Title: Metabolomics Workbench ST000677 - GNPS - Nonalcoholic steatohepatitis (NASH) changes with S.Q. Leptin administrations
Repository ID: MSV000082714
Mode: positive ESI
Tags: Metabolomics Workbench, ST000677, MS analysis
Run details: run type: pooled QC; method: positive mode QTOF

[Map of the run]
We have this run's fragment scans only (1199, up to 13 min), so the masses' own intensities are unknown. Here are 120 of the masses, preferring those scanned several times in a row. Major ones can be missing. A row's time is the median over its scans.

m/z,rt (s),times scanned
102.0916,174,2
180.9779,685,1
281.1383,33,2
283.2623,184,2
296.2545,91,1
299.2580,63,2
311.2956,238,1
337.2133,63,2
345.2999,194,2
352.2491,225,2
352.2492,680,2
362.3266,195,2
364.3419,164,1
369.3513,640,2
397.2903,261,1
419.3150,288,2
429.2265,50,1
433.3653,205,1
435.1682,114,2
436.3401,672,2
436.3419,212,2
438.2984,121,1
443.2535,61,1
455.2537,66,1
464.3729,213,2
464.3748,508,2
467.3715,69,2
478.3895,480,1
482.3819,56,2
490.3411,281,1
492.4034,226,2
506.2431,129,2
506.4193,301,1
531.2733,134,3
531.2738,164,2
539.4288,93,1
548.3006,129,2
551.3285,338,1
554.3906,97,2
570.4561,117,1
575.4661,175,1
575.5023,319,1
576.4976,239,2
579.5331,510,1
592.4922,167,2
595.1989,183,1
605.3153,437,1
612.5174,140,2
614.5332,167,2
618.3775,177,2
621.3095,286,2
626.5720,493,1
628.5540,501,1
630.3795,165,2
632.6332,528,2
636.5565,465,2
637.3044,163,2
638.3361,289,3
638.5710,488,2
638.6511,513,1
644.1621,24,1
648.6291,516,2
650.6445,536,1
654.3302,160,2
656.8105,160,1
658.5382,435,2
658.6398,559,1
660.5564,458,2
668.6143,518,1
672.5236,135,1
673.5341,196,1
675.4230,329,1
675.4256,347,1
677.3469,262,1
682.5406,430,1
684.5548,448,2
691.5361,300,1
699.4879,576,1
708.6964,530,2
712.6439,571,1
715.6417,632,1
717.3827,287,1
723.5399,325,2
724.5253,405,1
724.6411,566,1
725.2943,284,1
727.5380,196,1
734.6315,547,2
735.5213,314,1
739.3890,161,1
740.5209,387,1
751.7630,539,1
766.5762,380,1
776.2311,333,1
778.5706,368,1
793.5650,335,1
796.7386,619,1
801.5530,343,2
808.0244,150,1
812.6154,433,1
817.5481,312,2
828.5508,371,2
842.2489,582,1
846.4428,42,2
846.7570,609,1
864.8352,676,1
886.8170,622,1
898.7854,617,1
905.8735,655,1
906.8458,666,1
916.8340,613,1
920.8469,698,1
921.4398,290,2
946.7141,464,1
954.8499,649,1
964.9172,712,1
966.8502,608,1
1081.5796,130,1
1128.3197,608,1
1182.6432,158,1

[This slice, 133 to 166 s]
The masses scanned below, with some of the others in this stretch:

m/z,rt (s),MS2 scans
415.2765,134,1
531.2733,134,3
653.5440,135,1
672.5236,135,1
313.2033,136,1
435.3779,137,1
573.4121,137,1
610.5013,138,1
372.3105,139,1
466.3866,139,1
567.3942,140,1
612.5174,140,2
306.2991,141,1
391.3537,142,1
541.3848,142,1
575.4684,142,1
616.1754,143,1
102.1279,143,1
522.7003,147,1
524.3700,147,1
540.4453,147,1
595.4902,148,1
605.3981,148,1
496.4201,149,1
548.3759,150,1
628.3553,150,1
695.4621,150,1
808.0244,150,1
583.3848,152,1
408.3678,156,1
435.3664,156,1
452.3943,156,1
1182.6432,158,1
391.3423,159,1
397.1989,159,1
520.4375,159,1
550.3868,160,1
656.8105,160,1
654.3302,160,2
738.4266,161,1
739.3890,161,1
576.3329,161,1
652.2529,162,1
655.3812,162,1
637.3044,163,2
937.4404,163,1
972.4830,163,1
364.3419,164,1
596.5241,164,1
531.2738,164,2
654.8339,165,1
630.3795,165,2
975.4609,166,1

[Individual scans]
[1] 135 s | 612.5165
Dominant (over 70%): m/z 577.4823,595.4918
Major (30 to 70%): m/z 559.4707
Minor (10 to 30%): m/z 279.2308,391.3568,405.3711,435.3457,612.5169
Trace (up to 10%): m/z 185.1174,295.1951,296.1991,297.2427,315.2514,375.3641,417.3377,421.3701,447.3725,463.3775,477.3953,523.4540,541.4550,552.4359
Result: Ion C36H70NO6+, likely [M+NH4]+ of C36H66O6; structure open.
Peaks:
- m/z 279.2308 C18H31O2+
- m/z 296.1991 C20H26NO+
- m/z 375.3641 C26H47O+
- m/z 391.3568 C26H47O2+
- m/z 405.3711 C27H49O2+
- m/z 559.4707 C36H63O4+ loss of 2 H2O + NH3
- m/z 577.4823 C36H65O5+ loss of H2O + NH3
- m/z 595.4918 C36H67O6+ loss of NH3
- m/z 612.5169 C36H70NO6+ (precursor)

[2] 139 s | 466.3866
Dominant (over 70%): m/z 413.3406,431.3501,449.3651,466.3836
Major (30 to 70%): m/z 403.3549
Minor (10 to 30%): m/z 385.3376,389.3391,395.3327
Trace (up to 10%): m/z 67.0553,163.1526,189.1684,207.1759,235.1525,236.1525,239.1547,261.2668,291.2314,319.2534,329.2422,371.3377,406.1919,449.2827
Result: Precursor loses H2O + NH3 to 431.3501. Candidate ion formulas, none certain: C28H52NO4+ 0.37. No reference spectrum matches.

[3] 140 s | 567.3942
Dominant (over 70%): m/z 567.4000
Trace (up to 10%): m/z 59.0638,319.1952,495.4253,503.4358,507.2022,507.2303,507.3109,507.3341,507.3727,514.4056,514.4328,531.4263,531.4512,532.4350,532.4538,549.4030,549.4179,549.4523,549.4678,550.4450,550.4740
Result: Precursor loses C2H4O2 to 507.3727. No formula scored well. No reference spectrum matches.

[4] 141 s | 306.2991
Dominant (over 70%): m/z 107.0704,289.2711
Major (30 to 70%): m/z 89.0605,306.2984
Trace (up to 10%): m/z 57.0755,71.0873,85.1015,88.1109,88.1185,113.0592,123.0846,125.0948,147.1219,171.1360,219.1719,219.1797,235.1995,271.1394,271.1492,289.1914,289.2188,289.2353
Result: Precursor loses NH3 to 289.2711. Low-mass fragments fit 107.0704 C4H11O3+, 89.0605 C4H9O2+. Commonly read as 89.0605 (polyethylene glycol unit), though other structures fit. No formula scored well. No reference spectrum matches.

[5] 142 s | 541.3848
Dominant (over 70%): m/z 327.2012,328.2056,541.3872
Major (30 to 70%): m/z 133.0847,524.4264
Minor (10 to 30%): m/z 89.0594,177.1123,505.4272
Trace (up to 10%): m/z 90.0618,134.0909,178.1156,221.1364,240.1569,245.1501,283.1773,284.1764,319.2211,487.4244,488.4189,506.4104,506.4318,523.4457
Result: Ion formula probably C32H54NaO5+. This ion alone may not settle the call.

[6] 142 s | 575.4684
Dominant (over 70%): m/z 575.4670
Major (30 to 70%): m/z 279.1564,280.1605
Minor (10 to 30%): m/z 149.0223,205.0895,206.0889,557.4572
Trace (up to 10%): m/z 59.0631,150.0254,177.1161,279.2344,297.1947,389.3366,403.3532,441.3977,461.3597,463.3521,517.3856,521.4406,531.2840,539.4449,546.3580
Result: Precursor loses H2O to 557.4572, 2 H2O to 539.4449. No formula scored well. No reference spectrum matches.

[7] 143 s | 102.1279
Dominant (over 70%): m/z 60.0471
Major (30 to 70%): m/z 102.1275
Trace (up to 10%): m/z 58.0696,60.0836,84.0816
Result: Ion formula probably C6H16N+.

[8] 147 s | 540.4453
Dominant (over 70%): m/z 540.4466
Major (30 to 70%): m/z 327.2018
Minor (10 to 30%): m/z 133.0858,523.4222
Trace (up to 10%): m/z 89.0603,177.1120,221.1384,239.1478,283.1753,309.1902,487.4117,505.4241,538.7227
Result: Ion C28H62NO8+, likely [M+NH4]+ of C28H58O8; structure open.
Structure candidates for C28H58O8 [M+NH4]+, most likely first:
- CCCCCCCCCCCCCCOCCOCCOCCOCCOCCOCCOCCO 0.26
- CCCCCCCCCCCCC(C)OCCOCCOCCOCCOCCOCCOCCO (in silico) 0.06
- other 0.68
Peaks:
- m/z 283.1753 C12H27O7+
- m/z 327.2018 C14H31O8+
- m/z 523.4222 C28H59O8+ loss of NH3
- m/z 540.4466 C28H62NO8+ (precursor)

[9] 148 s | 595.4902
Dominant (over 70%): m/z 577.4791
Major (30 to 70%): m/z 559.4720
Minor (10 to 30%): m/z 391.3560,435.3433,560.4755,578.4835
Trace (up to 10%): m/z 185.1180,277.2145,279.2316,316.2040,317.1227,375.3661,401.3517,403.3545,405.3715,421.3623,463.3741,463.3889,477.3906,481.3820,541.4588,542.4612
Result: Ion C36H67O6+, likely [M+H]+ of C36H66O6; structure open.
Peaks:
- m/z 279.2316 C18H31O2+
- m/z 391.3560 C26H47O2+
- m/z 405.3715 C27H49O2+ loss of C9H18O4
- m/z 435.3433 C27H47O4+ loss of C9H20O2
- m/z 541.4588 C36H61O3+ loss of 3 H2O
- m/z 559.4720 C36H63O4+ loss of 2 H2O
- m/z 577.4791 C36H65O5+ loss of H2O

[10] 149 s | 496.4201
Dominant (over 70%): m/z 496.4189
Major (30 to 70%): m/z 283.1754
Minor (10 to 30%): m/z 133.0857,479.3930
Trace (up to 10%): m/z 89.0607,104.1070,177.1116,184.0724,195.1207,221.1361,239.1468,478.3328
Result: Ion C26H58NO7+, likely [M+NH4]+ of C26H54O7; structure open. Likely class: Organooxygen compounds.
Peaks:
- m/z 283.1754 C12H27O7+
- m/z 479.3930 C26H55O7+ loss of NH3
- m/z 496.4189 C26H58NO7+ (precursor)

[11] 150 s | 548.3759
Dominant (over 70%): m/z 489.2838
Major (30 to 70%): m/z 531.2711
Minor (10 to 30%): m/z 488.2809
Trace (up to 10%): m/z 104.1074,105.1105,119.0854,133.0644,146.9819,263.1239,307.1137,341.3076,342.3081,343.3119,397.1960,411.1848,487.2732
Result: Low-mass fragments fit 119.0854 C9H11+, 104.1074 C5H14NO+. No formula scored well. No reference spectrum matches.

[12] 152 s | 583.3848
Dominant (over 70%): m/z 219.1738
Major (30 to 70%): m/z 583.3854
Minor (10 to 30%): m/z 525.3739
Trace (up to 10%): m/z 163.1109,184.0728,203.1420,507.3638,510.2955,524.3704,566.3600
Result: Ion formula probably C33H51N4O5+.
Structure candidates for C33H47N3O5 [M+NH4]+, most likely first:
- CC(C)(C)c1cc(Cn2c(=O)[nH]c(=O)n(Cc3cc(C(C)(C)C)c(O)c(C(C)(C)C)c3)c2=O)cc(C(C)(C)C)c1O 0.46
- other 0.54
Peaks:
- m/z 219.1738 C15H23O+
- m/z 583.3854 C33H51N4O5+ (precursor)

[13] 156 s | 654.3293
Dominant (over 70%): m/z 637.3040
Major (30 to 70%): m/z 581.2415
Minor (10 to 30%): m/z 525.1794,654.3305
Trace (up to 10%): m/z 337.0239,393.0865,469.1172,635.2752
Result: [M+NH4]+ of C33H50O8P2; best candidate, uncertain: CC(C)(C)c1ccc(OP2(=O)OCC3(CO2)COP(=O)(Oc2ccc(C(C)(C)C)cc2C(C)(C)C)OC3)c(C(C)(C)C)c1.
Structure candidates for C33H50O8P2 [M+NH4]+, most likely first:
- CC(C)(C)c1ccc(OP2(=O)OCC3(CO2)COP(=O)(Oc2ccc(C(C)(C)C)cc2C(C)(C)C)OC3)c(C(C)(C)C)c1 0.63
- other 0.37
Peaks:
- m/z 393.0865 C15H23O8P2+
- m/z 525.1794 C25H35O8P2+ loss of C8H19N
- m/z 581.2415 C29H43O8P2+ loss of C4H11N
- m/z 637.3040 C33H51O8P2+ loss of NH3
- m/z 654.3305 C33H54NO8P2+ (precursor)

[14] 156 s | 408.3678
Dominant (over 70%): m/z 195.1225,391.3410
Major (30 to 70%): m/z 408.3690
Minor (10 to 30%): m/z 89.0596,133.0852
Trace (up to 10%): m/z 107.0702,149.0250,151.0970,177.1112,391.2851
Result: [M+NH4]+ of C22H46O5; a weak lead is 2-[2-[2-(2-tetradecoxyethoxy)ethoxy]ethoxy]ethanol, CCCCCCCCCCCCCCOCCOCCOCCOCCO or something close to it. Likely class: Organooxygen compounds.
Peaks:
- m/z 151.0970 C6H15O4+
- m/z 195.1225 C8H19O5+
- m/z 391.3410 C22H47O5+ loss of NH3
- m/z 408.3690 C22H50NO5+ (precursor)

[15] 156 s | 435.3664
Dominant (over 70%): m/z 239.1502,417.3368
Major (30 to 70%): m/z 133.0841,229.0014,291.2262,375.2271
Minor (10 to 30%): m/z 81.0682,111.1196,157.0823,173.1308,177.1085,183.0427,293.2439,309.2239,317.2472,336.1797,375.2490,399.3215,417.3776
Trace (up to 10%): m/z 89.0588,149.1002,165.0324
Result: Ion formula probably C24H51O6+. This ion alone may not settle the call.

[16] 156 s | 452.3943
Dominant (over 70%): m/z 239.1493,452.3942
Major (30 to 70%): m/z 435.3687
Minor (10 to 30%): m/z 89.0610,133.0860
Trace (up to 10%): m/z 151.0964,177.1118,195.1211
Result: Ion C24H54NO6+, likely [M+NH4]+ of C24H50O6; structure open.
Structure candidates for C24H50O6 [M+NH4]+, most likely first:
- CCCCCCCCCCCCCCOCCOCCOCCOCCOCCO 0.43
- CCCCCCCCCCCCC(C)OCCOCCOCCOCCOCCO (in silico) 0.05
- other 0.52
Peaks:
- m/z 239.1493 C10H23O6+
- m/z 435.3687 C24H51O6+ loss of NH3
- m/z 452.3942 C24H54NO6+ (precursor)

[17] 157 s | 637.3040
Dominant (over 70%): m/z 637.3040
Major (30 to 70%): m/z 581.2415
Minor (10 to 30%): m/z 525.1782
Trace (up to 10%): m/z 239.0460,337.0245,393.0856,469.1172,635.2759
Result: Appears at about the same time as scan 13, and the two masses fit one molecule, C33H50O8P2, as [M+NH4]+ there and [M+H]+ here. The ion is then C33H51O8P2+.
Peaks:
- m/z 393.0856 C15H23O8P2+
- m/z 469.1172 C21H27O8P2+ loss of C12H24
- m/z 525.1782 C25H35O8P2+ loss of C8H16
- m/z 581.2415 C29H43O8P2+ loss of C4H8
- m/z 637.3040 C33H51O8P2+ (precursor)

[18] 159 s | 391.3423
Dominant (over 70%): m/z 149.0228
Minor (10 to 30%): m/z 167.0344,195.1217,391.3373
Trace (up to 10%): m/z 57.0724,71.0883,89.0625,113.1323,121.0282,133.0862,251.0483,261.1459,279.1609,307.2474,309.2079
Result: Elutes with scan 14, and the two masses fit one molecule, C22H46O5, as [M+NH4]+ there and [M+H]+ here. The ion is then C22H47O5+.

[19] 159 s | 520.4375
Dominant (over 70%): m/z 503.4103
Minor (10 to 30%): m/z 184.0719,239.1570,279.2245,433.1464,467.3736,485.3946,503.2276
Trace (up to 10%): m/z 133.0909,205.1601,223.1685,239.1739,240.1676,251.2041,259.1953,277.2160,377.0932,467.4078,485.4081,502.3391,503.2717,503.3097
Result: Ion formula probably C32H58NO4+.
Peaks:
- m/z 223.1685 C14H23O2+
- m/z 467.4078 C29H55O4+ loss of C3H3N
- m/z 503.4103 C32H55O4+ loss of NH3

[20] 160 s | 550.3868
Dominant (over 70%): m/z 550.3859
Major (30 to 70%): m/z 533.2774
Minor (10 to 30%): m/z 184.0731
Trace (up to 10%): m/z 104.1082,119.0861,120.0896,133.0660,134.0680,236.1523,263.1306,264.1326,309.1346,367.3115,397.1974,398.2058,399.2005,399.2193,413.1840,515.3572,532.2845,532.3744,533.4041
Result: Lipid: LPC 20:1 (C28H56NO7P, [M+H]+). Double-bond position and branching are not determined.
Peaks:
- m/z 119.0861 C9H11+
- m/z 184.0731 C5H15NO4P+
- m/z 532.3744 C28H55NO6P+ loss of H2O
- m/z 550.3859 C28H57NO7P+ (precursor)

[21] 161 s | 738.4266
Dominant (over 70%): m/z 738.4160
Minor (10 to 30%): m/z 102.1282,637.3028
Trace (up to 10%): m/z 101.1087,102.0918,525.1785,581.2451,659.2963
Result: Low-mass fragments fit 102.1282 C6H16N+, 102.0918 C5H12NO+. Candidate ion formulas, none certain: C35H64NO15+ 0.28. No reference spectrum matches.

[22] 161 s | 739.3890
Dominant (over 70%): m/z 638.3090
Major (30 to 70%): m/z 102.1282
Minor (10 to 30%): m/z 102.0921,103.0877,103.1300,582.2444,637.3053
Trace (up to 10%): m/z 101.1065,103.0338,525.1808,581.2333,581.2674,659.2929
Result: Low-mass fragments fit 102.1282 C6H16N+, 102.0921 C5H12NO+. No formula scored well. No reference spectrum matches.

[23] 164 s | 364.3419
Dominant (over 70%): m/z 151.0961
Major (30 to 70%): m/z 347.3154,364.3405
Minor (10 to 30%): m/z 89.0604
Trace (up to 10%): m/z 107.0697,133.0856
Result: Likely 2-[2-(2-tetradecoxyethoxy)ethoxy]ethanol, CCCCCCCCCCCCCCOCCOCCOCCO or a close isomer (C20H42O4, [M+NH4]+).
Peaks:
- m/z 151.0961 C6H15O4+
- m/z 347.3154 C20H43O4+ loss of NH3
- m/z 364.3405 C20H46NO4+ (precursor)

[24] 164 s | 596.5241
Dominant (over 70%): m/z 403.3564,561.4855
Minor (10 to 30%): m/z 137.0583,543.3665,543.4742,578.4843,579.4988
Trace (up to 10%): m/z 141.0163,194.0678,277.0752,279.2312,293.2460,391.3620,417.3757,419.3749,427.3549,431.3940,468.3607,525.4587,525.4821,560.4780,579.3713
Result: Ion formula probably C36H70NO5+. This ion alone may not settle the call.

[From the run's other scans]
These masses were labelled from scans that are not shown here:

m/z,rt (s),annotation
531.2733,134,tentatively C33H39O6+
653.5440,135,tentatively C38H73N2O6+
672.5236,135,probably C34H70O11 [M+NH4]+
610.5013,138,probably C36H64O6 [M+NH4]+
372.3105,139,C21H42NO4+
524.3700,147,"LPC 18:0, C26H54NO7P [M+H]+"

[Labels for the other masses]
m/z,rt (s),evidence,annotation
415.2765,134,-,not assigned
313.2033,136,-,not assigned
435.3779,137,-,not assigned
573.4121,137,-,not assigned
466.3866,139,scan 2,not assigned
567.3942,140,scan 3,not assigned
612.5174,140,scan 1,probably C36H66O6 [M+NH4]+
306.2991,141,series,"likely a PEG-type polymer or detergent, one of a series 44.026 Da apart in neutral mass"
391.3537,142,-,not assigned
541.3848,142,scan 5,tentatively C32H54NaO5+
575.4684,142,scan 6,not assigned
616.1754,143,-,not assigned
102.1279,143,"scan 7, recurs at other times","tentatively C6H16N+ (perhaps background, or a peak's tail)"
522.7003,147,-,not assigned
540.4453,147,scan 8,"probably C28H58O8 [M+NH4]+, in a PEG-type series, so probably a contaminant"
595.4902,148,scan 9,probably C36H66O6 [M+H]+
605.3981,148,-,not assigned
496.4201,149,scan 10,"probably C26H54O7 [M+NH4]+, in a PEG-type series, so probably a contaminant"
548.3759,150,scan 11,not assigned
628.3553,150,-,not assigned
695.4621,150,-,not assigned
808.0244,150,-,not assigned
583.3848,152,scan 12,tentatively C33H51N4O5+
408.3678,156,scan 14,"tentatively 2-[2-[2-(2-tetradecoxyethoxy)ethoxy]ethoxy]ethanol or an isomer, C22H46O5 [M+NH4]+, usually a lab contaminant"
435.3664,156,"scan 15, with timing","probably [M+H]+ of the molecule that gives 452.3943 (C24H50O6), in a PEG-type series, so probably a contaminant"
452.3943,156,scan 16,"probably C24H50O6 [M+NH4]+, in a PEG-type series, so probably a contaminant"
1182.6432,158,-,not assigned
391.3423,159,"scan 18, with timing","probably [M+H]+ of the molecule that gives 408.3678 (C22H46O5), usually a lab contaminant"
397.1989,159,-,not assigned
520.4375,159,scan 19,tentatively C32H58NO4+
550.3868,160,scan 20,"LPC 20:1, C28H56NO7P [M+H]+"
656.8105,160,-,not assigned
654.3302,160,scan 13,"tentatively CC(C)(C)c1ccc(OP2(=O)OCC3(CO2)COP(=O)(Oc2ccc(C(C)(C)C)cc2C(C)(C)C)OC3)c(C(C)(C)C)c1, C33H50O8P2 [M+NH4]+, usually a lab contaminant"
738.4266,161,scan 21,not assigned
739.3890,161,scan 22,not assigned
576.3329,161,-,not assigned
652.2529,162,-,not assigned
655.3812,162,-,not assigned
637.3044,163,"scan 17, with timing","probably [M+H]+ of the molecule that gives 654.3302 (C33H50O8P2), usually a lab contaminant"
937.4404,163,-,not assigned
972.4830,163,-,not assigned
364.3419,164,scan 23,"likely 2-[2-(2-tetradecoxyethoxy)ethoxy]ethanol or an isomer, C20H42O4 [M+NH4]+, usually a lab contaminant"
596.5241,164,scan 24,tentatively C36H70NO5+
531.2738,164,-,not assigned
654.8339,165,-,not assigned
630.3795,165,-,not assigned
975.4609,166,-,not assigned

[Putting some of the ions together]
- At 156 s, 2 masses probably come from one molecule, tentatively 2-[2-[2-(2-tetradecoxyethoxy)ethoxy]ethoxy]ethanol or an isomer (C22H46O5), usually a lab contaminant: 408.3678 [M+NH4]+ and 391.3423 [M+H]+.
- At 156 s, 2 masses probably come from one molecule, C24H50O6, in a PEG-type series, so probably a contaminant: 452.3943 [M+NH4]+ and 435.3664 [M+H]+.
- At 160 s, 2 masses probably come from one molecule, tentatively CC(C)(C)c1ccc(OP2(=O)OCC3(CO2)COP(=O)(Oc2ccc(C(C)(C)C)cc2C(C)(C)C)OC3)c(C(C)(C)C)c1 (C33H50O8P2), usually a lab contaminant: 654.3302 [M+NH4]+ and 637.3044 [M+H]+.